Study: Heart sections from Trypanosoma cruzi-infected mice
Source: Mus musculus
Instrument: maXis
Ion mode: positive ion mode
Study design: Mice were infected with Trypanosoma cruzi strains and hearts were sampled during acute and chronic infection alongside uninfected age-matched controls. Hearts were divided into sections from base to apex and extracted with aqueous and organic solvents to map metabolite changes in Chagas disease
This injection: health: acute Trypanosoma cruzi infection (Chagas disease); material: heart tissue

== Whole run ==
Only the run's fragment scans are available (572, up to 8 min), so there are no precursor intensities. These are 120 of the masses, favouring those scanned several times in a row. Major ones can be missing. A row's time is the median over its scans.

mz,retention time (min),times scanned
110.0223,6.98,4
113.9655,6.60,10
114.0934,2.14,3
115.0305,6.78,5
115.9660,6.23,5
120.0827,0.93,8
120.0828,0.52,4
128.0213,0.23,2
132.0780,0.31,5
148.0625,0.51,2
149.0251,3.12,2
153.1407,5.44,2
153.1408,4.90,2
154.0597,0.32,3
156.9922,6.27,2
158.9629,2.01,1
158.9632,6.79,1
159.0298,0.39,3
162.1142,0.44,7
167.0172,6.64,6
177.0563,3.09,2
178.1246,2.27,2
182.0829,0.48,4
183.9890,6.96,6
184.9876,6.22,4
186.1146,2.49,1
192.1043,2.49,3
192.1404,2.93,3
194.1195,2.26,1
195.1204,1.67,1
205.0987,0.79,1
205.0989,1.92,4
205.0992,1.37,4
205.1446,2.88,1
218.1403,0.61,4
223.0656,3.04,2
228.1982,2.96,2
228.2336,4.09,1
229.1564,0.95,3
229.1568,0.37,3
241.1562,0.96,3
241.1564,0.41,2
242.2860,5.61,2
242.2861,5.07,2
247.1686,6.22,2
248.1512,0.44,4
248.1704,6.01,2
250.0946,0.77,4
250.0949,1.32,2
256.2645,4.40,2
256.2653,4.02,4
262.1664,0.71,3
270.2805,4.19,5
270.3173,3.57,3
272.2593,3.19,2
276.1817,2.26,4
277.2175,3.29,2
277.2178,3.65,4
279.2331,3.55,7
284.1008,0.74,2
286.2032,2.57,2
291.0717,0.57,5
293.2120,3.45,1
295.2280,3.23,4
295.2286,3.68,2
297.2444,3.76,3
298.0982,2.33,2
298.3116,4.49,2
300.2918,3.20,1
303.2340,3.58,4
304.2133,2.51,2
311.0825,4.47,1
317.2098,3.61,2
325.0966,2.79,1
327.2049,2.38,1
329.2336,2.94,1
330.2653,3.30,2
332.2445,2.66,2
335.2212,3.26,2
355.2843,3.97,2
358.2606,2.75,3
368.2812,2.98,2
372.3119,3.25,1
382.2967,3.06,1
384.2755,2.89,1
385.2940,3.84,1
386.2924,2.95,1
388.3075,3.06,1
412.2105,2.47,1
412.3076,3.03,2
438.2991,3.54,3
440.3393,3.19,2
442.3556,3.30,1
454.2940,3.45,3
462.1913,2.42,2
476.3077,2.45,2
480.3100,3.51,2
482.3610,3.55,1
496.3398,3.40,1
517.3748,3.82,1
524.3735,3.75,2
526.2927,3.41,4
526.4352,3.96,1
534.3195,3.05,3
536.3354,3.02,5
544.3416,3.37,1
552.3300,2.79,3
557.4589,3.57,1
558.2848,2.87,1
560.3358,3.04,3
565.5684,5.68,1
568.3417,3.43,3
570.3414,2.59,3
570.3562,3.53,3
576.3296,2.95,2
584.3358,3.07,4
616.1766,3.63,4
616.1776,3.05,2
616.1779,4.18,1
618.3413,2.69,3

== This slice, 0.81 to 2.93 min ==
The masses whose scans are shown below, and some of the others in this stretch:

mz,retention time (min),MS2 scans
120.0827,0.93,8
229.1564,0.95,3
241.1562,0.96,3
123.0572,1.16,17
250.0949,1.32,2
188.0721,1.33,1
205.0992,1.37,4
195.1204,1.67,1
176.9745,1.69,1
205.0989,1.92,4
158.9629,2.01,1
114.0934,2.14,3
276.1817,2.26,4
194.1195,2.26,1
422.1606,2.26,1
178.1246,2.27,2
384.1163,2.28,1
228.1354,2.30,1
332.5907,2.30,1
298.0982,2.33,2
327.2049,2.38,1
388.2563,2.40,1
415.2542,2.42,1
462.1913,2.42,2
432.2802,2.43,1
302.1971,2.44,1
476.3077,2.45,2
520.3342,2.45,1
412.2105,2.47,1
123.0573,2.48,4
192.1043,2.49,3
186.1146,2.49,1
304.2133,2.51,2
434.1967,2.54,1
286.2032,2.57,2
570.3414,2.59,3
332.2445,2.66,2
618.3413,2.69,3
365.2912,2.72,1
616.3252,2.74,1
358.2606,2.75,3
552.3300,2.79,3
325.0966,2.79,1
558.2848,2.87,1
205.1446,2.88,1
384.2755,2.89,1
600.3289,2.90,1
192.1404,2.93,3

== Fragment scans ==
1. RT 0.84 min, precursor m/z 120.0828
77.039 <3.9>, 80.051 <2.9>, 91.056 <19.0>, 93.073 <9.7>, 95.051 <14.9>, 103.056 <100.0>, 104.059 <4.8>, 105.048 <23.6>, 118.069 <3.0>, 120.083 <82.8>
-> Neutral losses: NH3 to 103.056.

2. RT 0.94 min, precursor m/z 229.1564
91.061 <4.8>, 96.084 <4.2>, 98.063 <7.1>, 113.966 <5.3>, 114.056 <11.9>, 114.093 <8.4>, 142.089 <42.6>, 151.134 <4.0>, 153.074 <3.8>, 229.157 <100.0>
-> The ion is C11H21N2O3+. A better scan would help confirm this.

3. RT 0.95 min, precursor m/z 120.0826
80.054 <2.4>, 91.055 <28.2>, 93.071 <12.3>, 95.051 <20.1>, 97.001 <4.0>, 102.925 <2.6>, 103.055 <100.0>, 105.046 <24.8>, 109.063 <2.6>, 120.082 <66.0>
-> The ion is C8H10N+. A better scan would help confirm this.
Assigned peaks: 120.082 C8H10N+ precursor | 103.055 C8H7+ | 93.071 C7H9+ | 91.055 C7H7+

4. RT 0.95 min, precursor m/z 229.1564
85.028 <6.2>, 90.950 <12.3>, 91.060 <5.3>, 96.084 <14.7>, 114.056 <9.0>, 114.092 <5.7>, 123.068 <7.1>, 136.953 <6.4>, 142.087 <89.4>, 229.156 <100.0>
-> Tentatively Tmap, CC(C(=O)N1CCCC1C(=O)[O-])[N+](C)(C)C (C11H21N2O3, [M]+). A better scan would help confirm this.
Possible structures for C11H20N2O3 [M]+ (probability): Tmap, CC(C(=O)N1CCCC1C(=O)[O-])[N+](C)(C)C: 63% | none of these: 37%
Assigned peaks: 229.156 C11H21N2O3+ precursor | 142.087 C7H12NO2+ | 114.092 C6H12NO+ | 114.056 C5H8NO2+ | 85.028 C4H5O2+

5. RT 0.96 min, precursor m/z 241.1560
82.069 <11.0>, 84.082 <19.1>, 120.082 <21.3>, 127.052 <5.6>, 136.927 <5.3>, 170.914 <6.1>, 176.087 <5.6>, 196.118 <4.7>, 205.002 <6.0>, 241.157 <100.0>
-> Best ion formula, uncertain: C12H21N2O3+. A better scan would help confirm this.
Assigned peaks: 241.157 C12H21N2O3+ precursor | 127.052 C5H7N2O2+ | 120.082 C8H10N+ | 84.082 C5H10N+

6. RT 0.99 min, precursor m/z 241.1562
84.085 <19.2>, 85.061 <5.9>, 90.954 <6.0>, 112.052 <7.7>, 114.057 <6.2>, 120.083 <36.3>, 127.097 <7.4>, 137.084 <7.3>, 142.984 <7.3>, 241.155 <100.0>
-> Best ion formula, uncertain: C12H21N2O3+. A better scan would help confirm this.

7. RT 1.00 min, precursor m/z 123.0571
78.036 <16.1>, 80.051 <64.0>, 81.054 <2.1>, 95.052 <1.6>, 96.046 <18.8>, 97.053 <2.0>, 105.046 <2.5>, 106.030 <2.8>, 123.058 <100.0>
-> Neutral losses: HCN to 96.046, HNCO to 80.051, CH3NO to 78.036. Tentative formulas, best first: C6H7N2O+ 0.78. If right, neutral C6H6N2O, [M+H]+. If C6H7N2O+: assigned ions: 106.030 C6H4NO+, 96.046 C5H6NO+, 80.051 C5H6N+. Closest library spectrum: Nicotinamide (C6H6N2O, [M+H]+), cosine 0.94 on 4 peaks; too weak to name it.

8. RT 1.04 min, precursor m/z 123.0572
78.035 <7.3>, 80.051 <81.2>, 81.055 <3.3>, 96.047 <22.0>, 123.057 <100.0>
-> Likely Nicotinamide, NC(=O)c1cccnc1 (C6H6N2O, [M+H]+). Class: Pyridines and derivatives. A better scan would help confirm this.
Possible structures for C6H6N2O [M+H]+ (probability): Nicotinamide, NC(=O)c1cccnc1: 77% | none of these: 23%
Assigned peaks: 123.057 C6H7N2O+ precursor | 80.051 C5H6N+ | 78.035 C5H4N+

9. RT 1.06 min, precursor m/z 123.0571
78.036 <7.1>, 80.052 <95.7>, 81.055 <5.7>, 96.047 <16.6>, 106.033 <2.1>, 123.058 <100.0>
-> Neutral losses: HCN to 96.047, HNCO to 80.052.

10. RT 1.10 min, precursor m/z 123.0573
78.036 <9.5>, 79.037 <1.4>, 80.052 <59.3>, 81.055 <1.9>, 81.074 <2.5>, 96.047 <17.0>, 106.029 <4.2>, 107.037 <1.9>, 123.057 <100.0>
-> Neutral losses: HNCO to 80.052, CH3NO to 78.036.

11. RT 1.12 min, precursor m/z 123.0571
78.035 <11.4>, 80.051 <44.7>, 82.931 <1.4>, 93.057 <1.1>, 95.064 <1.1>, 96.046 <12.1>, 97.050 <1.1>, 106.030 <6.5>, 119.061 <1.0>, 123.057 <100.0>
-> Neutral losses: NH3 to 106.030, HCN to 96.046, HNCO to 80.051, CH3NO to 78.035. Tentative formulas, best first: C6H7N2O+ 0.75. If right, neutral C6H6N2O, [M+H]+. If C6H7N2O+: assigned ions: 106.030 C6H4NO+, 96.046 C5H6NO+, 80.051 C5H6N+, 78.035 C5H4N+. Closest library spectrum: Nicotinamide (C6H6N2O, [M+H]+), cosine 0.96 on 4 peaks; too weak to name it. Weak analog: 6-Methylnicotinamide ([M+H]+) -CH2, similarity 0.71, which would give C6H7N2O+.

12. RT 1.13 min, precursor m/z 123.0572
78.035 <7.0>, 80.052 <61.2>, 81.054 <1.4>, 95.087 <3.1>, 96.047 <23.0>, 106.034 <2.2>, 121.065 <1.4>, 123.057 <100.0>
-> Neutral losses: HCN to 96.047, HNCO to 80.052, CH3NO to 78.035.

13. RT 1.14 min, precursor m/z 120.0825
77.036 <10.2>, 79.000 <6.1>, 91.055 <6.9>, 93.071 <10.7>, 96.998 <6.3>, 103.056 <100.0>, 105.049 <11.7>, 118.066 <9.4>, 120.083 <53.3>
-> Neutral losses: NH3 to 103.056, HCN to 93.071. Tentative formulas, best first: C8H10N+ 0.64. If C8H10N+: peaks explained: 103.056 C8H7+, 93.071 C7H9+, 91.055 C7H7+. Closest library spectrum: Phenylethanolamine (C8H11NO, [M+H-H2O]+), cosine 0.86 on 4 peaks; too weak to name it.

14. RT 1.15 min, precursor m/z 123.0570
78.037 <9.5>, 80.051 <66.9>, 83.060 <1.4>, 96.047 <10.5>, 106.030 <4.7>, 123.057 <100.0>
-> Neutral losses: HCN to 96.047, HNCO to 80.051. Fragments with one fitting formula: 80.051 C5H6N+. Tentative formulas, best first: C6H7N2O+ 0.24. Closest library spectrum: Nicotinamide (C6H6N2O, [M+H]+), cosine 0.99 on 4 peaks; too weak to name it.

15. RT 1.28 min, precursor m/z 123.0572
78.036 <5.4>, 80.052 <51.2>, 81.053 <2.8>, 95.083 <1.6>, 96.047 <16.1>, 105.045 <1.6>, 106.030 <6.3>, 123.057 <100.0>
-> Best ion formula, uncertain: C6H7N2O+. A better scan would help confirm this.

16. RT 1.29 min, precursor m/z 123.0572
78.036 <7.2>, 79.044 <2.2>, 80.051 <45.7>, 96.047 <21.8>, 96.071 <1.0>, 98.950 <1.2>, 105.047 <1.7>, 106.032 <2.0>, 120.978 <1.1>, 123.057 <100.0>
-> Neutral losses: HCN to 96.047, HNCO to 80.051, CH3NO to 78.036. Fragments with one fitting formula: 80.051 C5H6N+.

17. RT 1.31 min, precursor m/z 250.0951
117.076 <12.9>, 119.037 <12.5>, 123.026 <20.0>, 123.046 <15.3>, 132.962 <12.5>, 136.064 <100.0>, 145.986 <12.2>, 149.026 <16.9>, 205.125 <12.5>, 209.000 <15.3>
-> Best ion formula, uncertain: C10H12N5O3+.
Assigned peaks: 123.046 C7H7O2+

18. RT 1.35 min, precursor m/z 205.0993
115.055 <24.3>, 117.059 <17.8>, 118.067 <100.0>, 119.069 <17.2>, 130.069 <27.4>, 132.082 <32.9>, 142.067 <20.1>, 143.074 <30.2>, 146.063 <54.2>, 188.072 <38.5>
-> Tentatively Tryptophan, NC(Cc1c[nH]c2ccccc12)C(=O)O (C11H12N2O2, [M+H]+).
Possible structures for C11H12N2O2 [M+H]+ (probability): Tryptophan, NC(Cc1c[nH]c2ccccc12)C(=O)O: 69% | none of these: 31%
Assigned peaks: 188.072 C11H10NO2+ | 142.067 C10H8N+ | 132.082 C9H10N+ | 118.067 C8H8N+ | 115.055 C9H7+

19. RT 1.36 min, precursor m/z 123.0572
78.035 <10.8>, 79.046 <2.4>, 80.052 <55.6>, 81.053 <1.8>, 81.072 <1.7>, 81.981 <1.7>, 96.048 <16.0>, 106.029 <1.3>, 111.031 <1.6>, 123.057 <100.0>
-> Neutral losses: HNCO to 80.052, CH3NO to 78.035.

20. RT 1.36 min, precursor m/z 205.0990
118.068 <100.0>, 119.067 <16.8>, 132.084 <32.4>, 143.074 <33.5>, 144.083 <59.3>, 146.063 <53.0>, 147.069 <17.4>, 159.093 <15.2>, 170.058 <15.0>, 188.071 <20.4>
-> The ion is C11H13N2O2+. A better scan would help confirm this. Some main peaks are unassigned, so the spectrum may be mixed.

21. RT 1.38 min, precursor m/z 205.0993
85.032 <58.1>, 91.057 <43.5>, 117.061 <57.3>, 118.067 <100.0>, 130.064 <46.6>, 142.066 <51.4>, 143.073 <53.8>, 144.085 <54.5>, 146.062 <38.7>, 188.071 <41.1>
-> C11H13N2O2+; most likely C11H12N2O2 as [M+H]+. No structure assigned. Some main peaks are unassigned, so the spectrum may be mixed.

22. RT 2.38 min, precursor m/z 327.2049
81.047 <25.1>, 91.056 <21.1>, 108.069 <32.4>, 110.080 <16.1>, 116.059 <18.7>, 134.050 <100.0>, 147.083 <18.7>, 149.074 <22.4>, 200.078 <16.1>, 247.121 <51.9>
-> Unknown.

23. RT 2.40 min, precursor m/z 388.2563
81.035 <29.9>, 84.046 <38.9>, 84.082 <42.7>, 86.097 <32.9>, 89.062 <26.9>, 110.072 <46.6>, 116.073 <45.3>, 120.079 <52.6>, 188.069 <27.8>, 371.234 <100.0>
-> Best ion formula, uncertain: C16H38NO9+. A better scan would help confirm this.
Assigned peaks: 81.035 C5H5O+

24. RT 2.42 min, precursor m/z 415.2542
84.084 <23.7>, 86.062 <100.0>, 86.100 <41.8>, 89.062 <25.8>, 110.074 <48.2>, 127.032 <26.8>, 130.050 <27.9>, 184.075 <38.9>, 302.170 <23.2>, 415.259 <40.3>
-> Fragments with one fitting formula: 86.062 C4H8NO+.

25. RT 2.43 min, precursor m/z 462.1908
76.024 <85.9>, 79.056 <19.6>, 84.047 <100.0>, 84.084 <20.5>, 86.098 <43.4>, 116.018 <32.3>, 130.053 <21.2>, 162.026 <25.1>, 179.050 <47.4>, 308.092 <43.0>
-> Best ion formula, uncertain: C19H32N3O8S+. A better scan would help confirm this.
Assigned peaks: 308.092 C10H18N3O6S+ | 116.018 C4H6NOS+ | 79.056 C6H7+

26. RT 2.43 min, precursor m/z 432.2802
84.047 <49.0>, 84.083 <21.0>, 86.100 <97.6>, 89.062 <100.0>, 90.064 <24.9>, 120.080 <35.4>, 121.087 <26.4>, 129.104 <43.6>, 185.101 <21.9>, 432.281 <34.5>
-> Fragments with one fitting formula: 129.104 C6H13N2O+, 84.083 C5H10N+. Commonly read as 84.083 (lysine or pipecolate immonium), though other structures fit.

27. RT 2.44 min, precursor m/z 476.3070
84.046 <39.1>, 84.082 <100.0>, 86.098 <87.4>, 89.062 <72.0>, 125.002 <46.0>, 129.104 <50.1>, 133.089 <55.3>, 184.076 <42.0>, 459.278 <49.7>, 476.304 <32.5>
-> Neutral losses: NH3 to 459.278. Fragments with one fitting formula: 129.104 C6H13N2O+, 84.082 C5H10N+, 84.046 C4H6NO+. Commonly read as 84.082 (lysine or pipecolate immonium), 84.046 (glutamate or glutamine fragment), though other structures fit.

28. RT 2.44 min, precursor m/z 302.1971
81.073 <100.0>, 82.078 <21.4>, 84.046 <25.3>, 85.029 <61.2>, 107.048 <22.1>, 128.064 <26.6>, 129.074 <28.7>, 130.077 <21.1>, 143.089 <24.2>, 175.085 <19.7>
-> Fragments with one fitting formula: 85.029 C4H5O2+, 84.046 C4H6NO+. Commonly read as 84.046 (glutamate or glutamine fragment), though other structures fit.

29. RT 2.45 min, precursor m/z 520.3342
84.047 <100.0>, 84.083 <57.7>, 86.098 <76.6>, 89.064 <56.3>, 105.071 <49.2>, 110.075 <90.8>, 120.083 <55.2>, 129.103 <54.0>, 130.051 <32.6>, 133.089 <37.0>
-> Best ion formula, uncertain: C22H50NO12+. A better scan would help confirm this.

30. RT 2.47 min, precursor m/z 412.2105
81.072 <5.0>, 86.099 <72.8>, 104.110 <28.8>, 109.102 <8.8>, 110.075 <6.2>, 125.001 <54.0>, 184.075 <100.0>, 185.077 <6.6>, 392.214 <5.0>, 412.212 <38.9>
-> A weak lead: LPC 9:1;O, C17H34NO8P, [M+H]+.
Assigned peaks: 412.212 C17H35NO8P+ precursor | 125.001 C2H6O4P+ | 109.102 C8H13+ | 81.072 C6H9+

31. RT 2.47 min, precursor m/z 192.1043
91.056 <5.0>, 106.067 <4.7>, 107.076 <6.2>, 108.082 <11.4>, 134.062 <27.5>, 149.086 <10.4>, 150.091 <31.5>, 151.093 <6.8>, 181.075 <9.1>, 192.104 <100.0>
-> The ion is C11H14NO2+. A better scan would help confirm this.
Assigned peaks: 192.104 C11H14NO2+ precursor | 150.091 C9H12NO+ | 134.062 C8H8NO+ | 108.082 C7H10N+ | 106.067 C7H8N+ | 91.056 C7H7+

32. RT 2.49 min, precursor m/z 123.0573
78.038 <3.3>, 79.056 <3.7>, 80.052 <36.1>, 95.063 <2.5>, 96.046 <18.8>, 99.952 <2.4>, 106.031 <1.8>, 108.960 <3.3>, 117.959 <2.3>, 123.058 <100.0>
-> Neutral losses: HCN to 96.046, HNCO to 80.052. Fragments with one fitting formula: 96.046 C5H6NO+.

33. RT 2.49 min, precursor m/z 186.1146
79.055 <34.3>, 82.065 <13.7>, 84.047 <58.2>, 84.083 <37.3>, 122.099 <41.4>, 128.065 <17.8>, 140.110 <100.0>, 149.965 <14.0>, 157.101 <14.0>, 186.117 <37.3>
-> Best ion formula, uncertain: C9H16NO3+. Some main peaks are unassigned, so the spectrum may be mixed.

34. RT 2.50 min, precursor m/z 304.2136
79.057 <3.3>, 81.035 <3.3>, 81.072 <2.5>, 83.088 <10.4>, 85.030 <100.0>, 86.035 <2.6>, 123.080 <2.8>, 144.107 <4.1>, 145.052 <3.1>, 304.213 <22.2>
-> The ion is C15H30NO5+. Some main peaks are unassigned, so the spectrum may be mixed.

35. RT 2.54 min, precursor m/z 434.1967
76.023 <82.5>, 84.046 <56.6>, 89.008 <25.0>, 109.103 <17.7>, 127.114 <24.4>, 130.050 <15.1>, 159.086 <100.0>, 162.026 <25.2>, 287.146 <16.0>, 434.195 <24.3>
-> C18H32N3O7S+; most likely C18H31N3O7S as [M+H]+. No structure assigned.
Possible structures for C18H31N3O7S [M+H]+ (probability): CCCCCC(=O)CCSCC(NC(=O)CCC(N)C(=O)O)C(=O)NCC(=O)O (in silico): 15% | CCCCCC(CC=O)SCC(NC(=O)CCC(N)C(=O)O)C(=O)NCC(=O)O: 11% | none of these: 74%
Assigned peaks: 434.195 C18H32N3O7S+ precursor | 130.050 C5H8NO3+ | 127.114 C8H15O+ | 109.103 C8H13+ | 76.023 C2H6NS+

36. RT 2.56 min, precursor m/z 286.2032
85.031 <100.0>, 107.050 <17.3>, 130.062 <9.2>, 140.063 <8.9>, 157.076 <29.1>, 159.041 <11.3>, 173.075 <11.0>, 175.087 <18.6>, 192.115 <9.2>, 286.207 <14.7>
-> The ion is C15H28NO4+. A better scan would help confirm this. Some main peaks are unassigned, so the spectrum may be mixed.

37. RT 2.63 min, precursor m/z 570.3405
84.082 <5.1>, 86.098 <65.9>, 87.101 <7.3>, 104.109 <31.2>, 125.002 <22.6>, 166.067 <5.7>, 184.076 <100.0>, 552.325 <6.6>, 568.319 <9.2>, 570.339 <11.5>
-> Fragments with one fitting formula: 86.098 C5H12N+, 84.082 C5H10N+.

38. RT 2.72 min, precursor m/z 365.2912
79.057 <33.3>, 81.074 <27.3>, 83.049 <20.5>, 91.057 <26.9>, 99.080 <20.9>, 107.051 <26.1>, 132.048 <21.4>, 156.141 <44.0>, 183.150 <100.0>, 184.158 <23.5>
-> The ion is C20H37N4O2+. A better scan would help confirm this. Some main peaks are unassigned, so the spectrum may be mixed.

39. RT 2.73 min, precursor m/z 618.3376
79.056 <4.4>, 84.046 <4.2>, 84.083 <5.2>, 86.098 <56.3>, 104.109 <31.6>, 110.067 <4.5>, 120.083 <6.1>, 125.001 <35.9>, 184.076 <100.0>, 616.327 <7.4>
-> C30H53NO10P+; most likely C30H52NO10P as [M+H]+. No structure assigned. Class: Glycerophospholipids.
Assigned peaks: 125.001 C2H6O4P+ | 86.098 C5H12N+ | 84.046 C4H6NO+ | 79.056 C6H7+

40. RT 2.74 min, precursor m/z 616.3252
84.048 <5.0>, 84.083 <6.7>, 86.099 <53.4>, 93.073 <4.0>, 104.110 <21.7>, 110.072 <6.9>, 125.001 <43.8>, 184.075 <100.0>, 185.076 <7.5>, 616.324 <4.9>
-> A weak lead: LPC 22:6;O3, C30H50NO10P, [M+H]+.
Assigned peaks: 616.324 C30H51NO10P+ precursor | 125.001 C2H6O4P+

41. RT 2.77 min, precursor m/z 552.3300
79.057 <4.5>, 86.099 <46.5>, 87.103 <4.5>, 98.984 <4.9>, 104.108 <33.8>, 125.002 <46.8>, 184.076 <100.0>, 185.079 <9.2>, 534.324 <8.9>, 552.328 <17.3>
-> A weak lead: PC 18:1;O, C26H50NO9P, [M+H]+.
Assigned peaks: 552.328 C26H51NO9P+ precursor | 534.324 C26H49NO8P+ | 104.108 C5H14NO+ | 98.984 H4O4P+

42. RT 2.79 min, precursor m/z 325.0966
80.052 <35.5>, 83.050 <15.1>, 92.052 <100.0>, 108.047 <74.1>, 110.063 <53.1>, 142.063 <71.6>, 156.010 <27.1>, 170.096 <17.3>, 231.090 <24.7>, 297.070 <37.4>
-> C13H17N4O4S+; most likely C13H16N4O4S as [M+H]+. No structure assigned.
Assigned peaks: 170.096 C12H12N+ | 108.047 C3H10NOS+ | 92.052 C3H10NS+ | 83.050 C5H7O+

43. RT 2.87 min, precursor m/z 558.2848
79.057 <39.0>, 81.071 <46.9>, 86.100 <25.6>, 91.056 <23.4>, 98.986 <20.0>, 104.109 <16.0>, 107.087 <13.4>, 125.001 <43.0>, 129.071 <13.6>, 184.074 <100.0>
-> Fragments with one fitting formula: 107.087 C8H11+, 81.071 C6H9+.

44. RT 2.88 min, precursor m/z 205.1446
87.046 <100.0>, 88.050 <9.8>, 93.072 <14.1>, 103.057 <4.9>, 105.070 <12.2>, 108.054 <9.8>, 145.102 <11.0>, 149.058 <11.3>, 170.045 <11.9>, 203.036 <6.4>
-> Best ion formula, uncertain: C10H21O4+. A better scan would help confirm this. Some main peaks are unassigned, so the spectrum may be mixed.

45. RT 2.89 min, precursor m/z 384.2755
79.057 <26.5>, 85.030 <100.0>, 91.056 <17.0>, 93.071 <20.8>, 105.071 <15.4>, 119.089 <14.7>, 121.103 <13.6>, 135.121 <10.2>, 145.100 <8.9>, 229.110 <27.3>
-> Best ion formula, uncertain: C21H38NO5+.
Assigned peaks: 229.110 C11H17O5+ | 145.100 C11H13+ | 105.071 C8H9+ | 93.071 C7H9+ | 91.056 C7H7+ | 85.030 C4H5O2+

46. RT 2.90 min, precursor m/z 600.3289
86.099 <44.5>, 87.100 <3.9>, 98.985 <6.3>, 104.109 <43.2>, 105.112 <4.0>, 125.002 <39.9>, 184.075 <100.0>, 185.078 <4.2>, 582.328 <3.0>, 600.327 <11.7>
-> C30H51NO9P+; most likely C30H50NO9P as [M+H]+. No structure assigned. Class: Glycerophospholipids.
Assigned peaks: 600.327 C30H51NO9P+ precursor | 125.002 C2H6O4P+ | 104.109 C5H14NO+ | 98.985 H4O4P+

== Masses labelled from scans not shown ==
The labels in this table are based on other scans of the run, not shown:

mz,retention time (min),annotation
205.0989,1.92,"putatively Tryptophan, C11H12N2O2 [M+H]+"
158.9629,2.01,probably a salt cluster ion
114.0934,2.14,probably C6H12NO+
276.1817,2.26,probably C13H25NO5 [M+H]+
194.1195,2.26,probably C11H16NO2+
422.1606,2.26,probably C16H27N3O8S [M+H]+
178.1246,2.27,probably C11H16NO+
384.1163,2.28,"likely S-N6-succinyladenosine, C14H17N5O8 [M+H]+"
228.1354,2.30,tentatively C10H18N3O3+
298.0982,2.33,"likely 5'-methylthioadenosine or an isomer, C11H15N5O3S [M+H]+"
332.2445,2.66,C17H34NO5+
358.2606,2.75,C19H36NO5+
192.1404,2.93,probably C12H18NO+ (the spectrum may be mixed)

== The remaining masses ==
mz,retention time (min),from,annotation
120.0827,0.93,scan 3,probably C8H10N+
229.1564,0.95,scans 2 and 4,"tentatively Tmap, C11H21N2O3 [M]+"
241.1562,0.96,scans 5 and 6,tentatively C12H21N2O3+
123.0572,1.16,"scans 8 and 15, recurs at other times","likely Nicotinamide, C6H6N2O [M+H]+ (perhaps background, or a peak's tail)"
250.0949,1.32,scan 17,tentatively C10H12N5O3+
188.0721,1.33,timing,probably [M+H-NH3]+ of the molecule that gives 205.0992 (tentatively Tryptophan)
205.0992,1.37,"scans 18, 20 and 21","tentatively Tryptophan, C11H12N2O2 [M+H]+"
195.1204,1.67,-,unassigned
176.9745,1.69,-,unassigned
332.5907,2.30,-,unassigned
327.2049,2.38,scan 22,unassigned
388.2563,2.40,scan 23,tentatively C16H38NO9+
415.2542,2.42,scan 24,unassigned
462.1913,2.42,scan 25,tentatively C19H32N3O8S+
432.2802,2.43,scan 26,unassigned
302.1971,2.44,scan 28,unassigned
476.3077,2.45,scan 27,unassigned
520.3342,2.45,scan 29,tentatively C22H50NO12+
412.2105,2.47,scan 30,"tentatively LPC 9:1;O, C17H34NO8P [M+H]+"
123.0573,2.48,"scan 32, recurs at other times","unassigned (perhaps background, or a peak's tail)"
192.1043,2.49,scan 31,probably C11H14NO2+
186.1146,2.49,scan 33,tentatively C9H16NO3+ (the spectrum may be mixed)
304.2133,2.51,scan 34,probably C15H30NO5+ (the spectrum may be mixed)
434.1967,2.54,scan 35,probably C18H31N3O7S [M+H]+
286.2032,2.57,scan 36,probably C15H28NO4+ (the spectrum may be mixed)
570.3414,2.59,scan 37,unassigned
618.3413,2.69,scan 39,probably C30H52NO10P [M+H]+
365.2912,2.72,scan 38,probably C20H37N4O2+ (the spectrum may be mixed)
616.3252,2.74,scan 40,"tentatively LPC 22:6;O3, C30H50NO10P [M+H]+"
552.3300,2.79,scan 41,"tentatively PC 18:1;O, C26H50NO9P [M+H]+"
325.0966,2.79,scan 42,probably C13H16N4O4S [M+H]+
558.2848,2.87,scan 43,unassigned
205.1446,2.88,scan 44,tentatively C10H21O4+ (the spectrum may be mixed)
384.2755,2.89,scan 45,tentatively C21H38NO5+
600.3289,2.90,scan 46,probably C30H50NO9P [M+H]+

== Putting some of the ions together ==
- At 1.37 min, 2 masses probably come from one molecule, tentatively Tryptophan (C11H12N2O2): 205.0992 [M+H]+ and 188.0721 [M+H-NH3]+.